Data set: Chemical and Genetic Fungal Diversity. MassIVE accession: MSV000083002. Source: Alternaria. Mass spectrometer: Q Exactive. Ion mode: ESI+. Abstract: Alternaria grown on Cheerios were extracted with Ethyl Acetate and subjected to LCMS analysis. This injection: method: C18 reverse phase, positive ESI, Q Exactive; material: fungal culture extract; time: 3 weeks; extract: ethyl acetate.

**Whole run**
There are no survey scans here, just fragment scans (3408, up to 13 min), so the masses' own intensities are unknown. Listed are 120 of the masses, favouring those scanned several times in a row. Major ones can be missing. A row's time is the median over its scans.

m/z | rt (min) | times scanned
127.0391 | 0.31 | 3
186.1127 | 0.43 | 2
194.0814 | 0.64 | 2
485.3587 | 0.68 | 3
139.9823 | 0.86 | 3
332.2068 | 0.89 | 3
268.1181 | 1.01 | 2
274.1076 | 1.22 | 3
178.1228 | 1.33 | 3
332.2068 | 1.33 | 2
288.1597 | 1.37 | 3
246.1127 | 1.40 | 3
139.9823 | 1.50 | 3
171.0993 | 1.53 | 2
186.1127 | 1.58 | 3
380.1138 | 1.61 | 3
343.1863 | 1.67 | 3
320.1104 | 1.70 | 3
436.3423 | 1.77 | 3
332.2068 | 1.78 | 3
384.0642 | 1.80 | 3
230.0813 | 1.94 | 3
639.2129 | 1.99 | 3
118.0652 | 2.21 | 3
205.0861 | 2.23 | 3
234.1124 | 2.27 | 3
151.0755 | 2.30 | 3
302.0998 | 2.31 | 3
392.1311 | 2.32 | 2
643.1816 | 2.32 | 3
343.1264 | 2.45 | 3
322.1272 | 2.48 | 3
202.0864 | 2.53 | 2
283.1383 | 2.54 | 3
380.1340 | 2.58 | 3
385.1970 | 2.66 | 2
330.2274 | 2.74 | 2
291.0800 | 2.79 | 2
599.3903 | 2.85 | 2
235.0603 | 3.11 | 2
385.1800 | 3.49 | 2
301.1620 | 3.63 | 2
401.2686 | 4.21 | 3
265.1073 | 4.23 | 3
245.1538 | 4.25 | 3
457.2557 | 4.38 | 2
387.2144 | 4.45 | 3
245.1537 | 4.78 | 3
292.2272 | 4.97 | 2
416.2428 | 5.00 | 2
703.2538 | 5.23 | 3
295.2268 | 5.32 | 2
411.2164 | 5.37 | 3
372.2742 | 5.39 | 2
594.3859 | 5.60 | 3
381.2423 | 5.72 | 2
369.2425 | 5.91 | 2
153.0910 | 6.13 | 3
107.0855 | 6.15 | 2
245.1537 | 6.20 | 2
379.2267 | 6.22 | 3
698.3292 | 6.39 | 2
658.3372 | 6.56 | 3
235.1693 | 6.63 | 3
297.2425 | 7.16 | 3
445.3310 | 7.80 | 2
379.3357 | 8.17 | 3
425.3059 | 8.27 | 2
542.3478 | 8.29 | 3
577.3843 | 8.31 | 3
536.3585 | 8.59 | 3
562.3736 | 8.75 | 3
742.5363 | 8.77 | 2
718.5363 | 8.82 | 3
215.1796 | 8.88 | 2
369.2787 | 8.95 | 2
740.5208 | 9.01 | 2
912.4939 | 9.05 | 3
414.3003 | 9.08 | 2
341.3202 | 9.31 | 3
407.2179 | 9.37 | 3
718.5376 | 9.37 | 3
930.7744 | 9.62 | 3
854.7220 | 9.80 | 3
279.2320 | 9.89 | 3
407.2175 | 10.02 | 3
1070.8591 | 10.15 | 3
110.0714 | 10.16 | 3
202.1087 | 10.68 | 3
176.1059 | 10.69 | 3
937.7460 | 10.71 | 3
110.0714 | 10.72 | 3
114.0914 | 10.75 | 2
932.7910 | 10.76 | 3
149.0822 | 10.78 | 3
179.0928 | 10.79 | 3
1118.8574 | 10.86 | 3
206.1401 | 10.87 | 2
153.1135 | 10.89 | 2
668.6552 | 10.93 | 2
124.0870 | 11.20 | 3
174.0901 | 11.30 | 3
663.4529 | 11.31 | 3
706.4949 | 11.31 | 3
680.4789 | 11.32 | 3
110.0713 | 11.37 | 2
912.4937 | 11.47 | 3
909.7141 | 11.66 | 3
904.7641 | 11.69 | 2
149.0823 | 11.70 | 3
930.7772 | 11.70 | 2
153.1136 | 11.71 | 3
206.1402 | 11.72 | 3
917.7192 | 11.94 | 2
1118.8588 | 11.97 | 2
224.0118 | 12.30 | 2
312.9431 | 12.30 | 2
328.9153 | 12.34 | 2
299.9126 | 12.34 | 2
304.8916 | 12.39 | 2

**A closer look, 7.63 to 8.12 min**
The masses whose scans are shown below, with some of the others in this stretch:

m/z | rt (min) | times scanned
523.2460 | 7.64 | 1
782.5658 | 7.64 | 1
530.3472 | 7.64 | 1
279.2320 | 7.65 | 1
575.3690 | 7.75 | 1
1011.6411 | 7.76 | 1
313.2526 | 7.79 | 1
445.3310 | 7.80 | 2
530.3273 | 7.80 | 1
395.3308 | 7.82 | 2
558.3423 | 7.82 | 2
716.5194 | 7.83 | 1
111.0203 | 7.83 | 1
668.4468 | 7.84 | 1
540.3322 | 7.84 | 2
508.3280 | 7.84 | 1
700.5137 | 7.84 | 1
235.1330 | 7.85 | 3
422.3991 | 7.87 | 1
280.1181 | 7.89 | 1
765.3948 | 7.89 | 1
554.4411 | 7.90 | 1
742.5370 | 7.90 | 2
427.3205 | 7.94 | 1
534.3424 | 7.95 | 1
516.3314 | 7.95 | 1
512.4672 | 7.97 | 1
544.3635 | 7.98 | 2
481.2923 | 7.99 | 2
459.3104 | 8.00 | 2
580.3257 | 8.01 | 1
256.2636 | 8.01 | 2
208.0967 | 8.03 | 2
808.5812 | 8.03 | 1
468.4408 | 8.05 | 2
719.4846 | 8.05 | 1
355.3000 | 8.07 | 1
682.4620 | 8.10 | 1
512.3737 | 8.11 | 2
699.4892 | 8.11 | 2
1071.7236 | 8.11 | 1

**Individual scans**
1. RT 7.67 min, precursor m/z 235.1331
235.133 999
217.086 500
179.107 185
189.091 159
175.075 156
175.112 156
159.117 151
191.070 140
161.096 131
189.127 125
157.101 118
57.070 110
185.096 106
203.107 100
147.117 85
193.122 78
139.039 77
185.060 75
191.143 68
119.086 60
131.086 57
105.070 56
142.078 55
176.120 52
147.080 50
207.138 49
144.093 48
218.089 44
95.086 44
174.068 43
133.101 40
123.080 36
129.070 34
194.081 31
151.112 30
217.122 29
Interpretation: Composition C14H19O3+; not identified further. (p = 0.99). Class: Pyrans.
Structure candidates for C14H18O3 [M+H]+, most likely first:
Phomenin B, CC=C(C)C=C(C)c1cc(OC)c(C)c(=O)o1 0.11
CC=C(C)C=C(C)c1oc(=O)cc(OC)c1C 0.07
other 0.82
Peaks:
235.133 = C14H19O3+ (precursor)
217.122 = C14H17O2+
207.138 = C13H19O2+
203.107 = C13H15O2+
193.122 = C12H17O2+
191.143 = C13H19O+
191.070 = C11H11O3+
189.127 = C13H17O+
189.091 = C12H13O2+
185.096 = C13H13O+
179.107 = C11H15O2+
176.120 = C12H16O+•
175.112 = C12H15O+
175.075 = C11H11O2+
161.096 = C11H13O+
159.117 = C12H15+
157.101 = C12H13+
151.112 = C10H15O+
147.117 = C11H15+
147.080 = C10H11O+
142.078 = C11H10+•
139.039 = C7H7O3+
133.101 = C10H13+
131.086 = C10H11+
129.070 = C10H9+
123.080 = C8H11O+
119.086 = C9H11+
105.070 = C8H9+
95.086 = C7H11+
57.070 = C4H9+

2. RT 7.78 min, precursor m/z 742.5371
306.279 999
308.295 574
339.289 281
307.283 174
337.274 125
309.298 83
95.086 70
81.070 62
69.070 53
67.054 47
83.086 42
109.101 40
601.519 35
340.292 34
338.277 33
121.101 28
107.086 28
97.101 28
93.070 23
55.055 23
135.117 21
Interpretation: Tentatively LNAPE 18:1/N-18:2, CCCCCC=CCC=CCCCCCCCC(=O)NCCOP(=O)(O)OCC(O)COC(=O)CCCCCCCC=CCCCCCCCC or a related isomer (C41H76NO8P, [M+H]+). (p = 0.56). Class: Glycerophospholipids.
Peaks:
339.289 = C21H39O3+
337.274 = C21H37O3+
308.295 = C20H38NO+
306.279 = C20H36NO+
109.101 = C8H13+
95.086 = C7H11+
83.086 = C6H11+
81.070 = C6H9+
69.070 = C5H9+
67.054 = C5H7+

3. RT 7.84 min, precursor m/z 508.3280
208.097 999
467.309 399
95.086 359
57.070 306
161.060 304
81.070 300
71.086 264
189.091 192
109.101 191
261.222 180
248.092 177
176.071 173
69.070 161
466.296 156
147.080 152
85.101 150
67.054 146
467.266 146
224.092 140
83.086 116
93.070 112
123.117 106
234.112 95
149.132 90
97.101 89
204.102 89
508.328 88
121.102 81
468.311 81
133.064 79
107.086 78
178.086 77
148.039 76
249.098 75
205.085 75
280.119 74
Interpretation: Low-mass fragments fit 149.132 C11H17+, 123.117 C9H15+, 121.102 C9H13+, 109.101 C8H13+, 107.086 C8H11+, 97.101 C7H13+, 95.086 C7H11+, 93.070 C7H9+, 85.101 C6H13+, 83.086 C6H11+, 81.070 C6H9+, 71.086 C5H11+, 69.070 C5H9+, 67.054 C5H7+, 57.070 C4H9+.

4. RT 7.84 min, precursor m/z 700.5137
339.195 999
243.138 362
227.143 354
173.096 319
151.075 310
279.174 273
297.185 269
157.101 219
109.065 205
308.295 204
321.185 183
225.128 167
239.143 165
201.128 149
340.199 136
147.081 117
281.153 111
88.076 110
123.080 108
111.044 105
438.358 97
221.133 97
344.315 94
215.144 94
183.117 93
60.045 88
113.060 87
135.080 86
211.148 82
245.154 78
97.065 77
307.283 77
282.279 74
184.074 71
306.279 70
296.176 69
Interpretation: C42H70NO7+ fits the precursor's mass; [M+H]+ of C42H69NO7. Structure not assigned.
Peaks:
438.358 = C26H48NO4+
344.315 = C20H42NO3+
339.195 = C22H27O3+
321.185 = C22H25O2+
308.295 = C20H38NO+
306.279 = C20H36NO+
297.185 = C20H25O2+
282.279 = C18H36NO+
281.153 = C19H21O2+
279.174 = C20H23O+
245.154 = C16H21O2+
243.138 = C16H19O2+
239.143 = C17H19O+
227.143 = C16H19O+
225.128 = C16H17O+
221.133 = C17H17+
215.144 = C15H19O+
211.148 = C16H19+
201.128 = C14H17O+
183.117 = C14H15+
173.096 = C12H13O+
157.101 = C12H13+
151.075 = C9H11O2+
147.081 = C10H11O+
135.080 = C9H11O+
123.080 = C8H11O+
113.060 = C6H9O2+
111.044 = C6H7O2+
109.065 = C7H9O+
97.065 = C6H9O+
88.076 = C4H10NO+
60.045 = C2H6NO+

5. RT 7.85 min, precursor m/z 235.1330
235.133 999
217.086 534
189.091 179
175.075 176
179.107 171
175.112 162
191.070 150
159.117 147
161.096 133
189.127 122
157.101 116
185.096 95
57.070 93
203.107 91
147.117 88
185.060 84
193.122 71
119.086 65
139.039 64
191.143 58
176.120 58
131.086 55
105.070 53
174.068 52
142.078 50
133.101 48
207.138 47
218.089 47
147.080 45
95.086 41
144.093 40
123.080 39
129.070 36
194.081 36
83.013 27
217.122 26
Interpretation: Composition C14H19O3+; not identified further. (p = 0.99). Class: Pyrans.
Structure candidates for C14H18O3 [M+H]+, most likely first:
Phomenin B, CC=C(C)C=C(C)c1cc(OC)c(C)c(=O)o1 0.11
CC=C(C)C=C(C)c1oc(=O)cc(OC)c1C 0.07
other 0.82
Peaks:
235.133 = C14H19O3+ (precursor)
217.122 = C14H17O2+
207.138 = C13H19O2+
203.107 = C13H15O2+
193.122 = C12H17O2+
191.143 = C13H19O+
191.070 = C11H11O3+
189.127 = C13H17O+
189.091 = C12H13O2+
185.096 = C13H13O+
179.107 = C11H15O2+
176.120 = C12H16O+•
175.112 = C12H15O+
175.075 = C11H11O2+
161.096 = C11H13O+
159.117 = C12H15+
157.101 = C12H13+
147.117 = C11H15+
147.080 = C10H11O+
139.039 = C7H7O3+
133.101 = C10H13+
131.086 = C10H11+
129.070 = C10H9+
123.080 = C8H11O+
119.086 = C9H11+
105.070 = C8H9+
95.086 = C7H11+
83.013 = C4H3O2+
57.070 = C4H9+

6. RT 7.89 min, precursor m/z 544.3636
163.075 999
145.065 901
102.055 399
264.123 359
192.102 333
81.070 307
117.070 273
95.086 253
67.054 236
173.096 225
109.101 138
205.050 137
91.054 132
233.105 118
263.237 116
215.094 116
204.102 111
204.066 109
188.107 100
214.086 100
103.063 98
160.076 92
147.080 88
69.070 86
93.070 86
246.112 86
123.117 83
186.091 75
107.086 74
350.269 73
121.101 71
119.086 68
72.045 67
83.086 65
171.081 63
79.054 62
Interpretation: Tentative composition C32H50NO6+. (p = 0.86).
Peaks:
350.269 = C21H36NO3+
264.123 = C14H18NO4+
263.237 = C18H31O+
246.112 = C14H16NO3+
233.105 = C13H15NO3+•
215.094 = C13H13NO2+•
214.086 = C13H12NO2+
205.050 = C11H9O4+
204.102 = C12H14NO2+
204.066 = C11H10NO3+
192.102 = C11H14NO2+
188.107 = C12H14NO+
186.091 = C12H12NO+
173.096 = C12H13O+
171.081 = C12H11O+
163.075 = C10H11O2+
160.076 = C10H10NO+
147.080 = C10H11O+
145.065 = C10H9O+
123.117 = C9H15+
121.101 = C9H13+
119.086 = C9H11+
117.070 = C9H9+
109.101 = C8H13+
107.086 = C8H11+
102.055 = C4H8NO2+
95.086 = C7H11+
93.070 = C7H9+
91.054 = C7H7+
83.086 = C6H11+
81.070 = C6H9+
79.054 = C6H7+
72.045 = C3H6NO+
69.070 = C5H9+
67.054 = C5H7+

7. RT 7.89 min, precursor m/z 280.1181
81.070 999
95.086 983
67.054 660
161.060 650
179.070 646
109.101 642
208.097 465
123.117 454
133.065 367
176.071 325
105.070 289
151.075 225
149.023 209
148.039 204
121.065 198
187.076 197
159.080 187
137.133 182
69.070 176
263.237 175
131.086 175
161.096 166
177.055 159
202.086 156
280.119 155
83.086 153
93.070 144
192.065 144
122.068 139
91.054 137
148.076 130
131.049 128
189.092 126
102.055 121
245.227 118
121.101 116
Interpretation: Likely formula C14H17NO5 ([M+H]+, ion C14H18NO5+). (p = 0.77).
Structure candidates for C14H17NO5 [M+H]+, most likely first:
C=C1C(O)C2(C(=O)N1OC)C(=CCC)C=CC(=O)C2O 0.43
CCC=C1C=CC(=O)C(O)C12C(=O)N(OC)C1(C)OC21 0.07
other 0.50
Peaks:
280.119 = C14H18NO5+ (precursor)
208.097 = C11H14NO3+
202.086 = C12H12NO2+
192.065 = C10H10NO3+
189.092 = C12H13O2+
187.076 = C12H11O2+
179.070 = C10H11O3+
177.055 = C10H9O3+
176.071 = C10H10NO2+
161.096 = C11H13O+
161.060 = C10H9O2+
159.080 = C11H11O+
151.075 = C9H11O2+
149.023 = C8H5O3+
148.076 = C9H10NO+
148.039 = C8H6NO2+
133.065 = C9H9O+
131.086 = C10H11+
131.049 = C9H7O+
123.117 = C9H15+
121.101 = C9H13+
121.065 = C8H9O+
109.101 = C8H13+
105.070 = C8H9+
102.055 = C4H8NO2+
95.086 = C7H11+
93.070 = C7H9+
91.054 = C7H7+
83.086 = C6H11+
81.070 = C6H9+
69.070 = C5H9+
67.054 = C5H7+

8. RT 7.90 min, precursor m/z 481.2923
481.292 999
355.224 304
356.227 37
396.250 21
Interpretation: Likely formula C28H42O5 ([M+Na]+, ion C28H42NaO5+). (p = 0.84). Class: Prenol lipids.
Peaks:
481.292 = C28H42NaO5+ (precursor)
355.224 = C21H32NaO3+

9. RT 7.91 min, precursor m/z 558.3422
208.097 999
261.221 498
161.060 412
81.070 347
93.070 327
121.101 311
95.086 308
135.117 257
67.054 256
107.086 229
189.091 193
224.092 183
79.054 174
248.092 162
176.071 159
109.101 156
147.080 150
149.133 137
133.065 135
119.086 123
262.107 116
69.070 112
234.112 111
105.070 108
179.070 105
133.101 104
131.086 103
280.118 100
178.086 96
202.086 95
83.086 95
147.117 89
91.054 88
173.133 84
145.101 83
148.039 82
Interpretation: Composition C32H48NO7+; not identified further. (p = 0.98).
Peaks:
280.118 = C14H18NO5+
262.107 = C14H16NO4+
261.221 = C18H29O+
248.092 = C13H14NO4+
234.112 = C13H16NO3+
224.092 = C11H14NO4+
208.097 = C11H14NO3+
202.086 = C12H12NO2+
189.091 = C12H13O2+
179.070 = C10H11O3+
178.086 = C10H12NO2+
176.071 = C10H10NO2+
173.133 = C13H17+
161.060 = C10H9O2+
149.133 = C11H17+
148.039 = C8H6NO2+
147.117 = C11H15+
147.080 = C10H11O+
145.101 = C11H13+
135.117 = C10H15+
133.101 = C10H13+
133.065 = C9H9O+
131.086 = C10H11+
121.101 = C9H13+
119.086 = C9H11+
109.101 = C8H13+
107.086 = C8H11+
105.070 = C8H9+
95.086 = C7H11+
93.070 = C7H9+
91.054 = C7H7+
83.086 = C6H11+
81.070 = C6H9+
79.054 = C6H7+
69.070 = C5H9+
67.054 = C5H7+

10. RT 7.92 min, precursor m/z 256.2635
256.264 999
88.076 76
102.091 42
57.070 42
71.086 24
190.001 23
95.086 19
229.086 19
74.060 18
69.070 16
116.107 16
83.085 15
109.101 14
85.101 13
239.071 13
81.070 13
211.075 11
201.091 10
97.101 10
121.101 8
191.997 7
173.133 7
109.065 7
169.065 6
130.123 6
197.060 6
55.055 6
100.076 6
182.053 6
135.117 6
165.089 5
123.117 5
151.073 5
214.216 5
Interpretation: Likely Palmitamide, CCCCCCCCCCCCCCCC(N)=O or a close isomer (C16H33NO, [M+H]+). (p = 0.84). Class: Fatty Acyls.
Peaks:
256.264 = C16H34NO+ (precursor)
214.216 = C13H28NO+
135.117 = C10H15+
130.123 = C7H16NO+
123.117 = C9H15+
121.101 = C9H13+
116.107 = C6H14NO+
109.101 = C8H13+
102.091 = C5H12NO+
100.076 = C5H10NO+
97.101 = C7H13+
95.086 = C7H11+
88.076 = C4H10NO+
85.101 = C6H13+
83.085 = C6H11+
81.070 = C6H9+
74.060 = C3H8NO+
71.086 = C5H11+
69.070 = C5H9+
57.070 = C4H9+
55.055 = C4H7+

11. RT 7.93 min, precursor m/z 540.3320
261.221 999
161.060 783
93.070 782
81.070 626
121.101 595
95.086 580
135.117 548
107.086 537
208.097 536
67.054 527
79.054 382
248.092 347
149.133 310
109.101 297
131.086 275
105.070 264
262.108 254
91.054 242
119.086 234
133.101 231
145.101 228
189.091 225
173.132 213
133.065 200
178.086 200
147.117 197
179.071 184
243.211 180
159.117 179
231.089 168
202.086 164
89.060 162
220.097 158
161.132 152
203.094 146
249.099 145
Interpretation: Composition C32H46NO6+; not identified further. Another ion of the same compound would help confirm this. (p = 0.96).
Peaks:
262.108 = C14H16NO4+
261.221 = C18H29O+
249.099 = C13H15NO4+•
248.092 = C13H14NO4+
243.211 = C18H27+
231.089 = C13H13NO3+•
220.097 = C12H14NO3+
208.097 = C11H14NO3+
203.094 = C12H13NO2+•
202.086 = C12H12NO2+
189.091 = C12H13O2+
179.071 = C10H11O3+
178.086 = C10H12NO2+
173.132 = C13H17+
161.132 = C12H17+
161.060 = C10H9O2+
159.117 = C12H15+
149.133 = C11H17+
147.117 = C11H15+
145.101 = C11H13+
135.117 = C10H15+
133.101 = C10H13+
133.065 = C9H9O+
131.086 = C10H11+
121.101 = C9H13+
119.086 = C9H11+
109.101 = C8H13+
107.086 = C8H11+
105.070 = C8H9+
95.086 = C7H11+
93.070 = C7H9+
91.054 = C7H7+
81.070 = C6H9+
79.054 = C6H7+
67.054 = C5H7+

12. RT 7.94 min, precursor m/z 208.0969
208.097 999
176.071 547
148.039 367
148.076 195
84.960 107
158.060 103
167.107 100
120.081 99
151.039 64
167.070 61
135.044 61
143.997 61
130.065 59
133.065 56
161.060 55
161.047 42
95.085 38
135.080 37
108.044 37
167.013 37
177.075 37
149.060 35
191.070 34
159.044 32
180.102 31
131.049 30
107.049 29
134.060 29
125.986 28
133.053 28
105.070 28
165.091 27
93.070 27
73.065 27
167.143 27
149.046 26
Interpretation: Likely formula C11H13NO3 ([M+H]+, ion C11H14NO3+). (p = 0.79).
Peaks:
208.097 = C11H14NO3+ (precursor)
191.070 = C11H11O3+
180.102 = C10H14NO2+
176.071 = C10H10NO2+
167.070 = C9H11O3+
165.091 = C10H13O2+
161.060 = C10H9O2+
159.044 = C10H7O2+
158.060 = C10H8NO+
151.039 = C8H7O3+
149.060 = C9H9O2+
148.076 = C9H10NO+
148.039 = C8H6NO2+
135.080 = C9H11O+
135.044 = C8H7O2+
134.060 = C8H8NO+
133.065 = C9H9O+
131.049 = C9H7O+
130.065 = C9H8N+
120.081 = C8H10N+
108.044 = C6H6NO+
107.049 = C7H7O+
105.070 = C8H9+
95.085 = C7H11+
93.070 = C7H9+
73.065 = C4H9O+

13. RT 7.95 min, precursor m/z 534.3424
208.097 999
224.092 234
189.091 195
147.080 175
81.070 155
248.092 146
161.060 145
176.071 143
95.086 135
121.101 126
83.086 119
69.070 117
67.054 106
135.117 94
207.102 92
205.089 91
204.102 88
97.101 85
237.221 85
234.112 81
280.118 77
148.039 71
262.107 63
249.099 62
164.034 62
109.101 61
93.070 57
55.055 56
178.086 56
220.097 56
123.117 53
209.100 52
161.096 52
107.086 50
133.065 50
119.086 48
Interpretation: Likely formula C30H47NO7 ([M+H]+, ion C30H48NO7+). (p = 0.77).
Peaks:
280.118 = C14H18NO5+
262.107 = C14H16NO4+
248.092 = C13H14NO4+
237.221 = C16H29O+
234.112 = C13H16NO3+
224.092 = C11H14NO4+
220.097 = C12H14NO3+
208.097 = C11H14NO3+
207.102 = C12H15O3+
204.102 = C12H14NO2+
189.091 = C12H13O2+
178.086 = C10H12NO2+
176.071 = C10H10NO2+
164.034 = C8H6NO3+
161.096 = C11H13O+
161.060 = C10H9O2+
148.039 = C8H6NO2+
147.080 = C10H11O+
135.117 = C10H15+
133.065 = C9H9O+
123.117 = C9H15+
121.101 = C9H13+
119.086 = C9H11+
109.101 = C8H13+
107.086 = C8H11+
97.101 = C7H13+
95.086 = C7H11+
93.070 = C7H9+
83.086 = C6H11+
81.070 = C6H9+
69.070 = C5H9+
67.054 = C5H7+
55.055 = C4H7+

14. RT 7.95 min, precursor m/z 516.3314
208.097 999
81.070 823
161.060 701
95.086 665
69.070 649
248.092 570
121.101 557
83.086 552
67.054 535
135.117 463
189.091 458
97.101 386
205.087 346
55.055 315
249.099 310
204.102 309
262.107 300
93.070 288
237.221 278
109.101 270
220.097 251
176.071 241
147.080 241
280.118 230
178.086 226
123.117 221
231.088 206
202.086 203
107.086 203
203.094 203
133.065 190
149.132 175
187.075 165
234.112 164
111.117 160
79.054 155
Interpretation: Appears at about the same time as scan 13, and together they fit one molecule, C30H47NO7, as [M+H]+ there and [M+H-H2O]+ here. So this ion is probably C30H46NO6+.
Peaks:
280.118 = C14H18NO5+
262.107 = C14H16NO4+
249.099 = C13H15NO4+•
248.092 = C13H14NO4+
237.221 = C16H29O+
234.112 = C13H16NO3+
231.088 = C13H13NO3+•
220.097 = C12H14NO3+
208.097 = C11H14NO3+
204.102 = C12H14NO2+
203.094 = C12H13NO2+•
202.086 = C12H12NO2+
189.091 = C12H13O2+
187.075 = C12H11O2+
178.086 = C10H12NO2+
176.071 = C10H10NO2+
161.060 = C10H9O2+
149.132 = C11H17+
147.080 = C10H11O+
135.117 = C10H15+
133.065 = C9H9O+
123.117 = C9H15+
121.101 = C9H13+
111.117 = C8H15+
109.101 = C8H13+
107.086 = C8H11+
97.101 = C7H13+
95.086 = C7H11+
93.070 = C7H9+
83.086 = C6H11+
81.070 = C6H9+
79.054 = C6H7+
69.070 = C5H9+
67.054 = C5H7+
55.055 = C4H7+

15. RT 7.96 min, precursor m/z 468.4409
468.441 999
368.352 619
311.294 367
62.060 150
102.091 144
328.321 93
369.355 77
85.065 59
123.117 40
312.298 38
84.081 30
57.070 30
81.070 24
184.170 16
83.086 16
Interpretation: Likely CCCCCCCCCCCCCCCCCC(=O)OCCN1C(C)(C)CC(O)CC1(C)C or a close isomer (C29H57NO3, [M+H]+). (p = 0.72).
Peaks:
468.441 = C29H58NO3+ (precursor)
368.352 = C23H46NO2+
328.321 = C20H42NO2+
311.294 = C20H39O2+
123.117 = C9H15+
102.091 = C5H12NO+
85.065 = C5H9O+
84.081 = C5H10N+
62.060 = C2H8NO+
57.070 = C4H9+

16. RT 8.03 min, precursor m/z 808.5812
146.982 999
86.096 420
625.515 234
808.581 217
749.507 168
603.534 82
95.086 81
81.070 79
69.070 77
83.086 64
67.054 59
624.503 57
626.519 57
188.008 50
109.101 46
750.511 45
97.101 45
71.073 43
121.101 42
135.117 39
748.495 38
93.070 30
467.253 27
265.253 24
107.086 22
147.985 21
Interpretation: Likely formula C44H84NO8P ([M+Na]+, ion C44H84NNaO8P+). (p = 0.82). Class: Glycerophospholipids.
Peaks:
808.581 = C44H84NNaO8P+ (precursor)
749.507 = C41H75NaO8P+
188.008 = C4H8NNaO4P+
146.982 = C2H5NaO4P+
121.101 = C9H13+
109.101 = C8H13+
97.101 = C7H13+
95.086 = C7H11+
86.096 = C5H12N+
83.086 = C6H11+
81.070 = C6H9+
69.070 = C5H9+
67.054 = C5H7+

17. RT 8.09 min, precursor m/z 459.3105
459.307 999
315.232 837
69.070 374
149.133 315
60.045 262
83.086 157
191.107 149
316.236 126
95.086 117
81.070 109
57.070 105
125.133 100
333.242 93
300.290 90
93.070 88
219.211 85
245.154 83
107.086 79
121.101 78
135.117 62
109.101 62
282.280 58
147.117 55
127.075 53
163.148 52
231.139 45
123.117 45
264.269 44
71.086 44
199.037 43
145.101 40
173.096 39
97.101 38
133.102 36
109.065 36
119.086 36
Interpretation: Elutes with scan 8, and together they fit one molecule, C28H42O5, as [M+Na]+ there and [M+H]+ here. Going by this scan only: Low-mass fragments fit 163.148 C12H19+, 149.133 C11H17+, 147.117 C11H15+, 135.117 C10H15+, 127.075 C7H11O2+, 125.133 C9H17+, 123.117 C9H15+, 121.101 C9H13+, 109.101 C8H13+, 107.086 C8H11+, 95.086 C7H11+, 93.070 C7H9+, 83.086 C6H11+, 81.070 C6H9+, 71.086 C5H11+, 69.070 C5H9+, 60.045 C2H6NO+, 57.070 C4H9+.

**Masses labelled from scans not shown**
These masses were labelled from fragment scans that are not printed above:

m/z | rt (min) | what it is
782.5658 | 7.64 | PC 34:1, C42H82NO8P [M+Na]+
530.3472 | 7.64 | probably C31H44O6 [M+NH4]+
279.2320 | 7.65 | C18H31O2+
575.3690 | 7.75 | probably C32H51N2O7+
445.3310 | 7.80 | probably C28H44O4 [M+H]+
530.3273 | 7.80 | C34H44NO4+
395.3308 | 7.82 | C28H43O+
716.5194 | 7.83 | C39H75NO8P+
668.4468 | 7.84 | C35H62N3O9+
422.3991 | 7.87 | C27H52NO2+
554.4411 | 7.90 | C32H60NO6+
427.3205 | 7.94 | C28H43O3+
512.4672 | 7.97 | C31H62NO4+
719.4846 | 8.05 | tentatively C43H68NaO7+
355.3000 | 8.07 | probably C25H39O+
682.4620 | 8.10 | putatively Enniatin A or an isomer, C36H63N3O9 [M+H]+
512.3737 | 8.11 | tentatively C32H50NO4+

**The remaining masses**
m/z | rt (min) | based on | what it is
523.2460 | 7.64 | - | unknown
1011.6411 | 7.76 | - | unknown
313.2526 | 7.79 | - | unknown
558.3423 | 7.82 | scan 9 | C32H48NO7+
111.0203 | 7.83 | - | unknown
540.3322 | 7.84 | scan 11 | probably C32H46NO6+
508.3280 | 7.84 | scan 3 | unknown
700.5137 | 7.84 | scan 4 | probably C42H69NO7 [M+H]+
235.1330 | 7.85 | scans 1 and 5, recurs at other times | C14H19O3+ (perhaps background, or a peak's tail)
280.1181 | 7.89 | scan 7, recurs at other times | probably C14H17NO5 [M+H]+ (perhaps background, or a peak's tail)
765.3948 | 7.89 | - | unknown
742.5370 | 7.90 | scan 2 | tentatively LNAPE 18:1/N-18:2 or an isomer, C41H76NO8P [M+H]+
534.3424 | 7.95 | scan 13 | probably C30H47NO7 [M+H]+
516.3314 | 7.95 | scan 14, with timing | probably [M+H-H2O]+ of the molecule that gives 534.3424 (C30H47NO7)
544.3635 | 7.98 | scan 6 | tentatively C32H50NO6+
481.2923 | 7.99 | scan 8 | probably C28H42O5 [M+Na]+
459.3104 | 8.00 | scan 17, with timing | probably [M+H]+ of the molecule that gives 481.2923 (C28H42O5)
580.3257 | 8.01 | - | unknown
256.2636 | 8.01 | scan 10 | likely Palmitamide or an isomer, C16H33NO [M+H]+, usually a lab contaminant
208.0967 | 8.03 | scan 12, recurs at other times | probably C11H13NO3 [M+H]+ (perhaps background, or a peak's tail)
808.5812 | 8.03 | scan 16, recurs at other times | probably C44H84NO8P [M+Na]+ (perhaps background, or a peak's tail)
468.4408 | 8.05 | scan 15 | likely CCCCCCCCCCCCCCCCCC(=O)OCCN1C(C)(C)CC(O)CC1(C)C or an isomer, C29H57NO3 [M+H]+, usually a lab contaminant
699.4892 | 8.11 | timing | probably [M+NH4]+ of the molecule that gives 682.4620 (putatively Enniatin A or an isomer)
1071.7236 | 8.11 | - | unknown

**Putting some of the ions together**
- At 7.95 min, 2 masses probably come from one molecule, C30H47NO7: 534.3424 [M+H]+ and 516.3314 [M+H-H2O]+.
- At 7.99 min, 2 masses probably come from one molecule, C28H42O5: 481.2923 [M+Na]+ and 459.3104 [M+H]+.
- At 8.10 min, 2 masses probably come from one molecule, putatively Enniatin A or an isomer (C36H63N3O9): 682.4620 [M+H]+ and 699.4892 [M+NH4]+.